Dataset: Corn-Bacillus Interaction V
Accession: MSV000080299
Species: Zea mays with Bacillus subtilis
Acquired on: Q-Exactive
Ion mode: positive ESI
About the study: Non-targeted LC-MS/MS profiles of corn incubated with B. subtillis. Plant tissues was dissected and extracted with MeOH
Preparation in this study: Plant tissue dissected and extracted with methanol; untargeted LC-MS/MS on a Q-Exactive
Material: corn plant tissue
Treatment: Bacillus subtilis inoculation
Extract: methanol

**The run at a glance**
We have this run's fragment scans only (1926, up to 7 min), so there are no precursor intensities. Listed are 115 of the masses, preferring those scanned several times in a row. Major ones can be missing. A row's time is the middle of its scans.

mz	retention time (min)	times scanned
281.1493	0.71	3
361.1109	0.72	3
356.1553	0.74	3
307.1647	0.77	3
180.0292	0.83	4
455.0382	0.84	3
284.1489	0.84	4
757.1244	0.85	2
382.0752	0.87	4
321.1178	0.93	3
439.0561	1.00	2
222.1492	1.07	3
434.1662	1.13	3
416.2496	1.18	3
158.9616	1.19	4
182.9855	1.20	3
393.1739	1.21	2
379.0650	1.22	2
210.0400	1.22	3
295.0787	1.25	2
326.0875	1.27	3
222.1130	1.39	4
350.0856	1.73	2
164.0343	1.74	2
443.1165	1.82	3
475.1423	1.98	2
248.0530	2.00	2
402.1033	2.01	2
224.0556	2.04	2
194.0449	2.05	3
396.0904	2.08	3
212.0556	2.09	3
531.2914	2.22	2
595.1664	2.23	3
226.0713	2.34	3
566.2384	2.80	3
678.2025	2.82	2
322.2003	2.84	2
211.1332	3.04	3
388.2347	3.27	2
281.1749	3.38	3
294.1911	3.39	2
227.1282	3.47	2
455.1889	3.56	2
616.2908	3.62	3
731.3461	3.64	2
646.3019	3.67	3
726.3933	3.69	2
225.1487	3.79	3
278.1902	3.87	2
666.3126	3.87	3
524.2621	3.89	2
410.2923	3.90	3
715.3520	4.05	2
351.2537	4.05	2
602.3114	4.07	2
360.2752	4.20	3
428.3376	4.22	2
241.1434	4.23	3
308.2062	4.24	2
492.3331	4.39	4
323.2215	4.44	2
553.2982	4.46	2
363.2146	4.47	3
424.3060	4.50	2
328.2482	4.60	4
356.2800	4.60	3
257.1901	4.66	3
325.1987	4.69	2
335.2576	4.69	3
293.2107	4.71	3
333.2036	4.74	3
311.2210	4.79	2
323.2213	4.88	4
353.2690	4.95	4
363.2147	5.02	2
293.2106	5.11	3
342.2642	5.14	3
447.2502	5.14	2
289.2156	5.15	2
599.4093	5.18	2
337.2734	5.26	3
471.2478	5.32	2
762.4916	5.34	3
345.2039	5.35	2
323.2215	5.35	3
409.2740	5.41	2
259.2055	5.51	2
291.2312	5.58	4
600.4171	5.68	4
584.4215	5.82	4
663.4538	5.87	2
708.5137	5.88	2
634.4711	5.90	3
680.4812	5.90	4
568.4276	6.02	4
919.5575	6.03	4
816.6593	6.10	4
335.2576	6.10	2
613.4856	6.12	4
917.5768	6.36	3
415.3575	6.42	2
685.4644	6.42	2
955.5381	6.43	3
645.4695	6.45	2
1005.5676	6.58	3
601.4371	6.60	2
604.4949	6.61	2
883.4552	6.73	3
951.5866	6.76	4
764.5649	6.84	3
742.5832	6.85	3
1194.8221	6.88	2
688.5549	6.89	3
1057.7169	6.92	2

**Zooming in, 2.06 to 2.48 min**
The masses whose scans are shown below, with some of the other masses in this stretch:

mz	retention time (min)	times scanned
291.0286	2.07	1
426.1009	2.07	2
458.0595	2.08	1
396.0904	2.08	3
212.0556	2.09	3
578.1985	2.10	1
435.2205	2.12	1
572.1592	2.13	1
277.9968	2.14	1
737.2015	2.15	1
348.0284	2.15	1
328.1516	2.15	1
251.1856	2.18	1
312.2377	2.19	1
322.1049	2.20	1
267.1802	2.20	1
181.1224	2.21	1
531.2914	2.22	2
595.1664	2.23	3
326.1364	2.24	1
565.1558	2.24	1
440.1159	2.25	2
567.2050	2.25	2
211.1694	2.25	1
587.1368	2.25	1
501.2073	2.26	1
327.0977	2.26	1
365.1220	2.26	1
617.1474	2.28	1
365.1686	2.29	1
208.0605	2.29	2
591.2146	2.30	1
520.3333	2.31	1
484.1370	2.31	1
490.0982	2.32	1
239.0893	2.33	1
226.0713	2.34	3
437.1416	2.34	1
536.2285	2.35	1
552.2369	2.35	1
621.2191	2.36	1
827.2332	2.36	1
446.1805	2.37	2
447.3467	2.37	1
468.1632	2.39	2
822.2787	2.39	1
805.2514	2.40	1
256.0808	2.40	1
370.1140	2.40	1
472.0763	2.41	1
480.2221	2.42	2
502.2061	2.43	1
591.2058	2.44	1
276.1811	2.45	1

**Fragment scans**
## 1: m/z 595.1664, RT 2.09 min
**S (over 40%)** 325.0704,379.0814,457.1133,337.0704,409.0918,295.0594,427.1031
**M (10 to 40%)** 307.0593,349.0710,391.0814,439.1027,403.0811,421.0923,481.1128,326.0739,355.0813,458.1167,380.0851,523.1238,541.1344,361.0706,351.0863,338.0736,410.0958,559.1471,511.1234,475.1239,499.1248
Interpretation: C27H30O15, seen as [M+H]+. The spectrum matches Vicenin 2, O=c1cc(-c2ccc(O)cc2)oc2c(C3OC(CO)C(O)C(O)C3O)c(O)c(C3OC(CO)C(O)C(O)C3O)c(O)c12 (MSI level 2). Could also be 5,7-dihydroxy-3-(4-hydroxyphenyl)-6,8-bis[3,4,5-trihydroxy-6-(hydroxymethyl)oxan-2-yl]chromen-4-one (O=c1c(-c2ccc(O)cc2)coc2c(C3OC(CO)C(O)C(O)C3O)c(O)c(C3OC(CO)C(O)C(O)C3O)c(O)c12).
Annotated peaks:
- m/z 295.0594 C17H11O5+
- m/z 307.0593 C18H11O5+
- m/z 325.0704 C18H13O6+
- m/z 337.0704 C19H13O6+
- m/z 351.0863 C20H15O6+
- m/z 355.0813 C19H15O7+
- m/z 427.1031 C22H19O9+
- m/z 457.1133 C23H21O10+
- m/z 475.1239 C23H23O11+
- m/z 481.1128 C25H21O10+
- m/z 499.1248 C25H23O11+
- m/z 511.1234 C26H23O11+
- m/z 523.1238 C27H23O11+
- m/z 541.1344 C27H25O12+
- m/z 559.1471 C27H27O13+

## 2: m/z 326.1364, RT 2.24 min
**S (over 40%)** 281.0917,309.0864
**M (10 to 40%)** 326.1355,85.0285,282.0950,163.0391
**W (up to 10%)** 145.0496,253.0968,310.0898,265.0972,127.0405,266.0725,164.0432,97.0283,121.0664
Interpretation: The ion is C17H21NNaO4+. This ion alone may not settle the call. Some main peaks are unassigned, so the spectrum may be mixed.

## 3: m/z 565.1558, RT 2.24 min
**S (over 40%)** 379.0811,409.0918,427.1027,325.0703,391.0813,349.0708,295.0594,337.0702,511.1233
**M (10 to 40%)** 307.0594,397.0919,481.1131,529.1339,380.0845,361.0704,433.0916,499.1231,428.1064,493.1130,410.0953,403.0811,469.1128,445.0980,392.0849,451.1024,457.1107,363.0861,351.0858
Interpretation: The ion is C26H29O14+. Estimated probability 1.00. Class: Flavonoids.
Annotated peaks:
- m/z 295.0594 C17H11O5+
- m/z 307.0594 C18H11O5+
- m/z 325.0703 C18H13O6+
- m/z 337.0702 C19H13O6+
- m/z 351.0858 C20H15O6+
- m/z 397.0919 C21H17O8+
- m/z 403.0811 C23H15O7+
- m/z 427.1027 C22H19O9+
- m/z 433.0916 C24H17O8+
- m/z 445.0980 C18H21O13+
- m/z 451.1024 C24H19O9+
- m/z 457.1107 C23H21O10+
- m/z 469.1128 C24H21O10+
- m/z 481.1131 C25H21O10+
- m/z 493.1130 C26H21O10+
- m/z 499.1231 C25H23O11+
- m/z 511.1233 C26H23O11+
- m/z 529.1339 C26H25O12+

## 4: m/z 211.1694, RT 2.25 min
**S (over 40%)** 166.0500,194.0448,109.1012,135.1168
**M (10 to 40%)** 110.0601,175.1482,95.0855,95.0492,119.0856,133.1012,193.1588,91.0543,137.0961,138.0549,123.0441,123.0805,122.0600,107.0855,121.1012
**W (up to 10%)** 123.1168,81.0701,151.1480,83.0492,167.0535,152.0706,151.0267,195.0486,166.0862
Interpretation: Likely formula C13H22O2 ([M+H]+, ion C13H23O2+). Estimated probability 0.96.
Annotated peaks:
- m/z 81.0701 C6H9+
- m/z 83.0492 C5H7O+
- m/z 91.0543 C7H7+
- m/z 95.0492 C6H7O+
- m/z 95.0855 C7H11+
- m/z 107.0855 C8H11+
- m/z 109.1012 C8H13+
- m/z 123.0805 C8H11O+
- m/z 123.1168 C9H15+
- m/z 135.1168 C10H15+
- m/z 137.0961 C9H13O+
- m/z 151.1480 C11H19+
- m/z 175.1482 C13H19+
- m/z 193.1588 C13H21O+

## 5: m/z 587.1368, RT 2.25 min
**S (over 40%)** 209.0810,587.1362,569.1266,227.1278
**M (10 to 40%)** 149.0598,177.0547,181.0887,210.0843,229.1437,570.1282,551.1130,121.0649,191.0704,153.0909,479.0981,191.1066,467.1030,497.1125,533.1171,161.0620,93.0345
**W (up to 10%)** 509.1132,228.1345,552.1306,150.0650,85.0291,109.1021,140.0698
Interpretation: Likely formula C26H28O14 ([M+Na]+, ion C26H28NaO14+). Estimated probability 0.75.
Annotated peaks:
- m/z 85.0291 C4H5O2+
- m/z 109.1021 C8H13+
- m/z 121.0649 C8H9O+
- m/z 149.0598 C9H9O2+
- m/z 153.0909 C9H13O2+
- m/z 177.0547 C10H9O3+
- m/z 191.0704 C11H11O3+
- m/z 191.1066 C12H15O2+
- m/z 209.0810 C11H13O4+
- m/z 227.1278 C12H19O4+
- m/z 229.1437 C12H21O4+
- m/z 479.0981 C25H19O10+
- m/z 569.1266 C26H26NaO13+
- m/z 587.1362 C26H28NaO14+ (precursor)

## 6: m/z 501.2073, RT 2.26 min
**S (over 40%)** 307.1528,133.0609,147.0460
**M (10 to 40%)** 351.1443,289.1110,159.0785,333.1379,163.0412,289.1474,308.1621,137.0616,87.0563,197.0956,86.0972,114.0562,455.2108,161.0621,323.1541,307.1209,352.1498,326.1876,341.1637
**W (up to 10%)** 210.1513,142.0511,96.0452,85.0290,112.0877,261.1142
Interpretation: Low-mass fragments fit 96.0452 C5H6NO+, 87.0563 C3H7N2O+, 86.0972 C5H12N+, 85.0290 C4H5O2+.

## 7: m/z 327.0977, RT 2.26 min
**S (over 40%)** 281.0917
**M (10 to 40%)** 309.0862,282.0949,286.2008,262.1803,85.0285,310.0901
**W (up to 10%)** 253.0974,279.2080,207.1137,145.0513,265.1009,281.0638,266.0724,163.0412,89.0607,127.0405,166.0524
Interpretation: Tentative composition C17H15N2O5+. Estimated probability 0.51.
Structure candidates for C17H14N2O5 [M+H]+, most likely first:
- 14% O=C(O)C(Cc1ccc(O)cc1)n1c(=O)[nH]c2ccccc2c1=O
- 86% none of these
Annotated peaks:
- m/z 85.0285 C4H5O2+
- m/z 253.0974 C15H13N2O2+
- m/z 281.0917 C16H13N2O3+
- m/z 309.0862 C17H13N2O4+

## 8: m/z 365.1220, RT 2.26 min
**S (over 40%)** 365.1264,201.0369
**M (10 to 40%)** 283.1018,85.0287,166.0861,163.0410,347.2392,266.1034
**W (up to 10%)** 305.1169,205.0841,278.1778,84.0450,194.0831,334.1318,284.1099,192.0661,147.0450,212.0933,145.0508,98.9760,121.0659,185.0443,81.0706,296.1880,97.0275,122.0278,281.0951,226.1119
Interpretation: Tentative composition C16H22NaO8+.

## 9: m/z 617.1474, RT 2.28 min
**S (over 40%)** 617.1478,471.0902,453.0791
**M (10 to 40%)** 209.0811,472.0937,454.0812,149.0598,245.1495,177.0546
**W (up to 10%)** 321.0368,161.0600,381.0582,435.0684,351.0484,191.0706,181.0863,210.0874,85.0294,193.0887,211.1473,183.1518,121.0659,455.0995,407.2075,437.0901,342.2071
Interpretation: Appears at about the same time as scan 1, and together they fit one molecule, C27H30O15, as [M+H]+ there and [M+Na]+ here. Without that clue: [M+Na]+ of C27H30O15; probably 2''-O-rhamnosylisoorietin, CC1OC(OC2C(c3c(O)cc4oc(-c5ccc(O)c(O)c5)cc(=O)c4c3O)OC(CO)C(O)C2O)C(O)C(O)C1O or a near isomer. Estimated probability 0.89.
Annotated peaks:
- m/z 85.0294 C4H5O2+
- m/z 149.0598 C9H9O2+
- m/z 161.0600 C10H9O2+
- m/z 177.0546 C10H9O3+
- m/z 181.0863 C10H13O3+
- m/z 191.0706 C11H11O3+
- m/z 209.0811 C11H13O4+
- m/z 211.1473 C16H19+
- m/z 321.0368 C16H10NaO6+
- m/z 381.0582 C18H14NaO8+
- m/z 435.0684 C21H16NaO9+
- m/z 453.0791 C21H18NaO10+
- m/z 471.0902 C21H20NaO11+
- m/z 617.1478 C27H30NaO15+ (precursor)

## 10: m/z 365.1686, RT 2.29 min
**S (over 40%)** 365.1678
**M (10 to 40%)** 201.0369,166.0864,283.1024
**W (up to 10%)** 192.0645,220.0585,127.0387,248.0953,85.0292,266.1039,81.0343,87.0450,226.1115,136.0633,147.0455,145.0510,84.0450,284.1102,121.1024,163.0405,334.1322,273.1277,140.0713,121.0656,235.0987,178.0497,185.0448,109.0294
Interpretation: Low-mass fragments fit 140.0713 C7H10NO2+, 121.0656 C8H9O+, 109.0294 C6H5O2+, 87.0450 C4H7O2+, 85.0292 C4H5O2+, 84.0450 C4H6NO+, 81.0343 C5H5O+.

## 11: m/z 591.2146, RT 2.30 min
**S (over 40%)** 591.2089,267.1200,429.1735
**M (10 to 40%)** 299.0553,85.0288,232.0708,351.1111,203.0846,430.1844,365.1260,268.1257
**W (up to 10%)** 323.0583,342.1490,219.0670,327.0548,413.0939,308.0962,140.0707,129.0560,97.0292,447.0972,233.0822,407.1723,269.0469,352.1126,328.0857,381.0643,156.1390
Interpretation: Low-mass fragments fit 156.1390 C9H18NO+, 97.0292 C5H5O2+, 85.0288 C4H5O2+.

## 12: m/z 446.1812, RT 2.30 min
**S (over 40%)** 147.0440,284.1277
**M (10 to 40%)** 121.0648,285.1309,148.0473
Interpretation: [M+H]+ of C23H27NO8; a weak lead is O=C(C=Cc1ccc(OC2OC(CO)C(O)C(O)C2O)cc1)NCCc1ccc(O)cc1 or something close to it. Estimated probability 0.52.
Annotated peaks:
- m/z 121.0648 C8H9O+
- m/z 147.0440 C9H7O2+
- m/z 284.1277 C17H18NO3+

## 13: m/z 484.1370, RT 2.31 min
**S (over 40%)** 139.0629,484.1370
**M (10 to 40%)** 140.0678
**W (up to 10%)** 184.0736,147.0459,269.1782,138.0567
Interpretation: Appears at about the same time as scan 12, and the two masses fit one molecule, C23H27NO8, as [M+H]+ there and [M+K]+ here. That would make the ion C23H27KNO8+.
Annotated peaks:
- m/z 139.0629 C7H9NO2+•
- m/z 484.1370 C23H27KNO8+ (precursor)

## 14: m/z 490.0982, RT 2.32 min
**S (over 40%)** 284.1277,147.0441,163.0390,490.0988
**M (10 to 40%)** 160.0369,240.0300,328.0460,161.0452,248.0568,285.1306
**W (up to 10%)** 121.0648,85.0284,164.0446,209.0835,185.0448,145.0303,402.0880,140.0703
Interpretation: Precursor loses C6H10O5 to 328.0460. Low-mass fragments fit 85.0284 C4H5O2+.

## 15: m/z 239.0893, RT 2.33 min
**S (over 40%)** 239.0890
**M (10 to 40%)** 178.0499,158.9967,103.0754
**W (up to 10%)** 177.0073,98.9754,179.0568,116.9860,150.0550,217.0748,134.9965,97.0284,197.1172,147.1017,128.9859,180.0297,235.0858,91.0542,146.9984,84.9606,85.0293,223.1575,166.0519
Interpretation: The ion is C10H16NaO5+. This ion alone may not settle the call.

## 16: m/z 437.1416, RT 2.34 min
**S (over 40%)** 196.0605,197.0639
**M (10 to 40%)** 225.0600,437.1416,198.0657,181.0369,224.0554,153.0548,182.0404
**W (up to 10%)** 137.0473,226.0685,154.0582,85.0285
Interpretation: Low-mass fragments fit 153.0548 C8H9O3+, 85.0285 C4H5O2+.

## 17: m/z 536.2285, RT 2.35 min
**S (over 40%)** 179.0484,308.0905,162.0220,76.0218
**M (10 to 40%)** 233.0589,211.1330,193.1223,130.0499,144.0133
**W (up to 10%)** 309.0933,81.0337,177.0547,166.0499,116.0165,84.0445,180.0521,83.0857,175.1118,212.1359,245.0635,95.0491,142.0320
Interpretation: Likely formula C22H37N3O10S ([M+H]+, ion C22H38N3O10S+). Estimated probability 0.75. Class: Carboxylic acids and derivatives.
Annotated peaks:
- m/z 76.0218 C2H6NS+
- m/z 81.0337 C5H5O+
- m/z 83.0857 C6H11+
- m/z 84.0445 C4H6NO+
- m/z 95.0491 C6H7O+
- m/z 116.0165 C4H6NOS+
- m/z 130.0499 C5H8NO3+
- m/z 142.0320 C6H8NOS+
- m/z 162.0220 C5H8NO3S+
- m/z 166.0499 C8H8NO3+
- m/z 175.1118 C12H15O+
- m/z 177.0547 C10H9O3+
- m/z 193.1223 C12H17O2+
- m/z 211.1330 C12H19O3+
- m/z 245.0635 C14H13O2S+
- m/z 308.0905 C10H18N3O6S+

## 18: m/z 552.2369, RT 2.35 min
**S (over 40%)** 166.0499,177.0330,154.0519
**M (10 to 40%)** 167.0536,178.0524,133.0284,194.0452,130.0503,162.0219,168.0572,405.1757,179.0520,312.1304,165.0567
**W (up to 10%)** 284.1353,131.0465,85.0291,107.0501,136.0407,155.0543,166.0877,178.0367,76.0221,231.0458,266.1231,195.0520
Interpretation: Low-mass fragments fit 130.0503 C5H8NO3+, 107.0501 C7H7O+, 85.0291 C4H5O2+.

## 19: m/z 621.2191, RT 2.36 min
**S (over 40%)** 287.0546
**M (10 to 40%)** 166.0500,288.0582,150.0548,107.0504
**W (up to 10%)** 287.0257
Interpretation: Tentative composition C30H37O14+. Estimated probability 0.61.
Annotated peaks:
- m/z 287.0257 C7H11O12+
- m/z 287.0546 C15H11O6+

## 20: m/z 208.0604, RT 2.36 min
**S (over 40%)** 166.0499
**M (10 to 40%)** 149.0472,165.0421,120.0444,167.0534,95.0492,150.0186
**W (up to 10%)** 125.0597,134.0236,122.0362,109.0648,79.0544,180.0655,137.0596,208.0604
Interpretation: Tentative composition C10H10NO4+. Possibly formed in the source. Estimated probability 0.81.
Annotated peaks:
- m/z 79.0544 C6H7+
- m/z 95.0492 C6H7O+
- m/z 109.0648 C7H9O+
- m/z 120.0444 C7H6NO+
- m/z 125.0597 C7H9O2+
- m/z 134.0236 C7H4NO2+
- m/z 137.0596 C8H9O2+
- m/z 149.0472 C8H7NO2+•
- m/z 150.0186 C7H4NO3+
- m/z 165.0421 C8H7NO3+•
- m/z 166.0499 C8H8NO3+
- m/z 180.0655 C9H10NO3+
- m/z 208.0604 C10H10NO4+ (precursor)

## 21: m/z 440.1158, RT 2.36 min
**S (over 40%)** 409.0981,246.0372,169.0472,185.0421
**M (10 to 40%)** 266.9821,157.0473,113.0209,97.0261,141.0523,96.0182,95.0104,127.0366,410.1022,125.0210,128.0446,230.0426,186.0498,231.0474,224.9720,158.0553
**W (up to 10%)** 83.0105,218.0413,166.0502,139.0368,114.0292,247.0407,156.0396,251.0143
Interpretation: Likely formula C17H23NO11 ([M+Na]+, ion C17H23NNaO11+). Estimated probability 0.77.
Structure candidates for C17H23NO11 [M+Na]+, most likely first:
- 44% HDM2BOA-glucoside, COc1ccc2c(c1OC)OC(OC1OC(CO)C(O)C(O)C1O)C(=O)N2OC
- 56% none of these
Annotated peaks:
- m/z 83.0105 C2H4NaO2+
- m/z 95.0104 C3H4NaO2+
- m/z 97.0261 C3H6NaO2+
- m/z 113.0209 C3H6NaO3+
- m/z 125.0210 C4H6NaO3+
- m/z 127.0366 C4H8NaO3+
- m/z 139.0368 C5H8NaO3+
- m/z 141.0523 C5H10NaO3+
- m/z 157.0473 C5H10NaO4+
- m/z 166.0502 C8H8NO3+
- m/z 169.0472 C6H10NaO4+
- m/z 185.0421 C6H10NaO5+
- m/z 218.0413 C9H9NNaO4+
- m/z 230.0426 C10H9NNaO4+
- m/z 231.0474 C7H12NaO7+
- m/z 246.0372 C10H9NNaO5+
- m/z 409.0981 C16H20NNaO10+•

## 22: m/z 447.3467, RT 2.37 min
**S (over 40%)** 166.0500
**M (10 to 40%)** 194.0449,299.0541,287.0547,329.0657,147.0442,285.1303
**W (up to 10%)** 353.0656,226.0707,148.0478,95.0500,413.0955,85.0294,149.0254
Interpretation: Tentative composition C28H47O4+. This scan alone may not settle the call. Some main peaks are unassigned, so the spectrum may be mixed.

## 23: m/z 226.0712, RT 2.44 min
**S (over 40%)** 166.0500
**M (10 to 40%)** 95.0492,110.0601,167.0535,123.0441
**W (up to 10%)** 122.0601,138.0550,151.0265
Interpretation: [M+H]+ of C10H11NO5; best candidate, uncertain: HDMBOA, COc1ccc2c(c1)OC(O)C(=O)N2OC. Estimated probability 0.66.
Structure candidates for C10H11NO5 [M+H]+, most likely first:
- 66% HDMBOA, COc1ccc2c(c1)OC(O)C(=O)N2OC
- 4% 4-hydroxy-2,7-dimethoxy-1,4-benzoxazin-3-one, COc1ccc2c(c1)OC(OC)C(=O)N2O
- 3% COC(=O)C(=O)Nc1cc(OC)ccc1O (in silico)
- 27% none of these
Annotated peaks:
- m/z 95.0492 C6H7O+
- m/z 110.0601 C6H8NO+
- m/z 122.0601 C7H8NO+
- m/z 123.0441 C7H7O2+
- m/z 138.0550 C7H8NO2+
- m/z 166.0500 C8H8NO3+

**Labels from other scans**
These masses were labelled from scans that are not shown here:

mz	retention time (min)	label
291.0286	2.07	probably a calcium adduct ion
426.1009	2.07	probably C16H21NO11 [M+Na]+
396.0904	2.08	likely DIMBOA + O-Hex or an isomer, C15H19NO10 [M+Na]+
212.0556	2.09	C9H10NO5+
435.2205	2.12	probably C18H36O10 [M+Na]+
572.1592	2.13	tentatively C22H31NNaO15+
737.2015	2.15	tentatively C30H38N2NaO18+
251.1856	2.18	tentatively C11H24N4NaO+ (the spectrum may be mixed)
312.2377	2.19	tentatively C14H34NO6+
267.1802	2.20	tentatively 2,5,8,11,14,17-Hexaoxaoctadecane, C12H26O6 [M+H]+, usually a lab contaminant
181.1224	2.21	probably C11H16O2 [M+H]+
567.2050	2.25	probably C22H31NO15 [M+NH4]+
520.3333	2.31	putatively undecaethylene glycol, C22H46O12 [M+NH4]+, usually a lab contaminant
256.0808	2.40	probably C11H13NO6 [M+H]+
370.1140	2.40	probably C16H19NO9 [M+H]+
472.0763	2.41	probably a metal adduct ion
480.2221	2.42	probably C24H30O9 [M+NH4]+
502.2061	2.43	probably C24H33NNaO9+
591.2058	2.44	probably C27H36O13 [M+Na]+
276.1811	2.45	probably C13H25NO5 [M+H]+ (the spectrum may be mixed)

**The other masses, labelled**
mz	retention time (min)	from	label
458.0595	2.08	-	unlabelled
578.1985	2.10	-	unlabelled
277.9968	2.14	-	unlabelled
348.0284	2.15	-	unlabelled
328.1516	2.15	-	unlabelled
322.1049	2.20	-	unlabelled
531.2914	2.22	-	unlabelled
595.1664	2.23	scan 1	putatively Vicenin 2 or an isomer, C27H30O15 [M+H]+
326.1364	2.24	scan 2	probably C17H21NNaO4+ (the spectrum may be mixed)
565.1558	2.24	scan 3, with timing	probably [M+H]+ of the molecule that gives 587.1368 (C26H28O14)
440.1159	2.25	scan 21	probably C17H23NO11 [M+Na]+
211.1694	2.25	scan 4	probably C13H22O2 [M+H]+
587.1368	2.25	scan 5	probably C26H28O14 [M+Na]+
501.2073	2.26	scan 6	unlabelled
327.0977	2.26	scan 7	tentatively C17H15N2O5+
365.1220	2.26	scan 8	tentatively C16H22NaO8+
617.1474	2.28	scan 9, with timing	likely 2''-O-rhamnosylisoorietin or an isomer, C27H30O15 [M+Na]+, though it may just be [M+Na]+ of the molecule that gives 595.1664 (putatively Vicenin 2 or an isomer)
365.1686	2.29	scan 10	unlabelled
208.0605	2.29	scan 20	tentatively C10H10NO4+
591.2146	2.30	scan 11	unlabelled
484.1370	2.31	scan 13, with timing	probably [M+K]+ of the molecule that gives 446.1805 (C23H27NO8)
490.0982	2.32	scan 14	unlabelled
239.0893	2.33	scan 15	probably C10H16NaO5+
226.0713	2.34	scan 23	tentatively HDMBOA, C10H11NO5 [M+H]+
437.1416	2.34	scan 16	unlabelled
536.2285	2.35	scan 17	probably C22H37N3O10S [M+H]+
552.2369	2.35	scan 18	unlabelled
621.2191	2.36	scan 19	tentatively C30H37O14+
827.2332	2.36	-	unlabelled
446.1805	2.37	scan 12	tentatively O=C(C=Cc1ccc(OC2OC(CO)C(O)C(O)C2O)cc1)NCCc1ccc(O)cc1 or an isomer, C23H27NO8 [M+H]+
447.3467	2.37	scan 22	tentatively C28H47O4+ (the spectrum may be mixed)
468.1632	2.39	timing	probably [M+Na]+ of the molecule that gives 446.1805 (C23H27NO8)
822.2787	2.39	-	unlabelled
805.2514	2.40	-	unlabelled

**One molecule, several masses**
- At 2.25 min, 2 masses probably come from one molecule, C26H28O14: 587.1368 [M+Na]+ and 565.1558 [M+H]+.
- At 2.37 min, 3 masses probably come from one molecule, tentatively O=C(C=Cc1ccc(OC2OC(CO)C(O)C(O)C2O)cc1)NCCc1ccc(O)cc1 or an isomer (C23H27NO8): 446.1805 [M+H]+, 468.1632 [M+Na]+ and 484.1370 [M+K]+.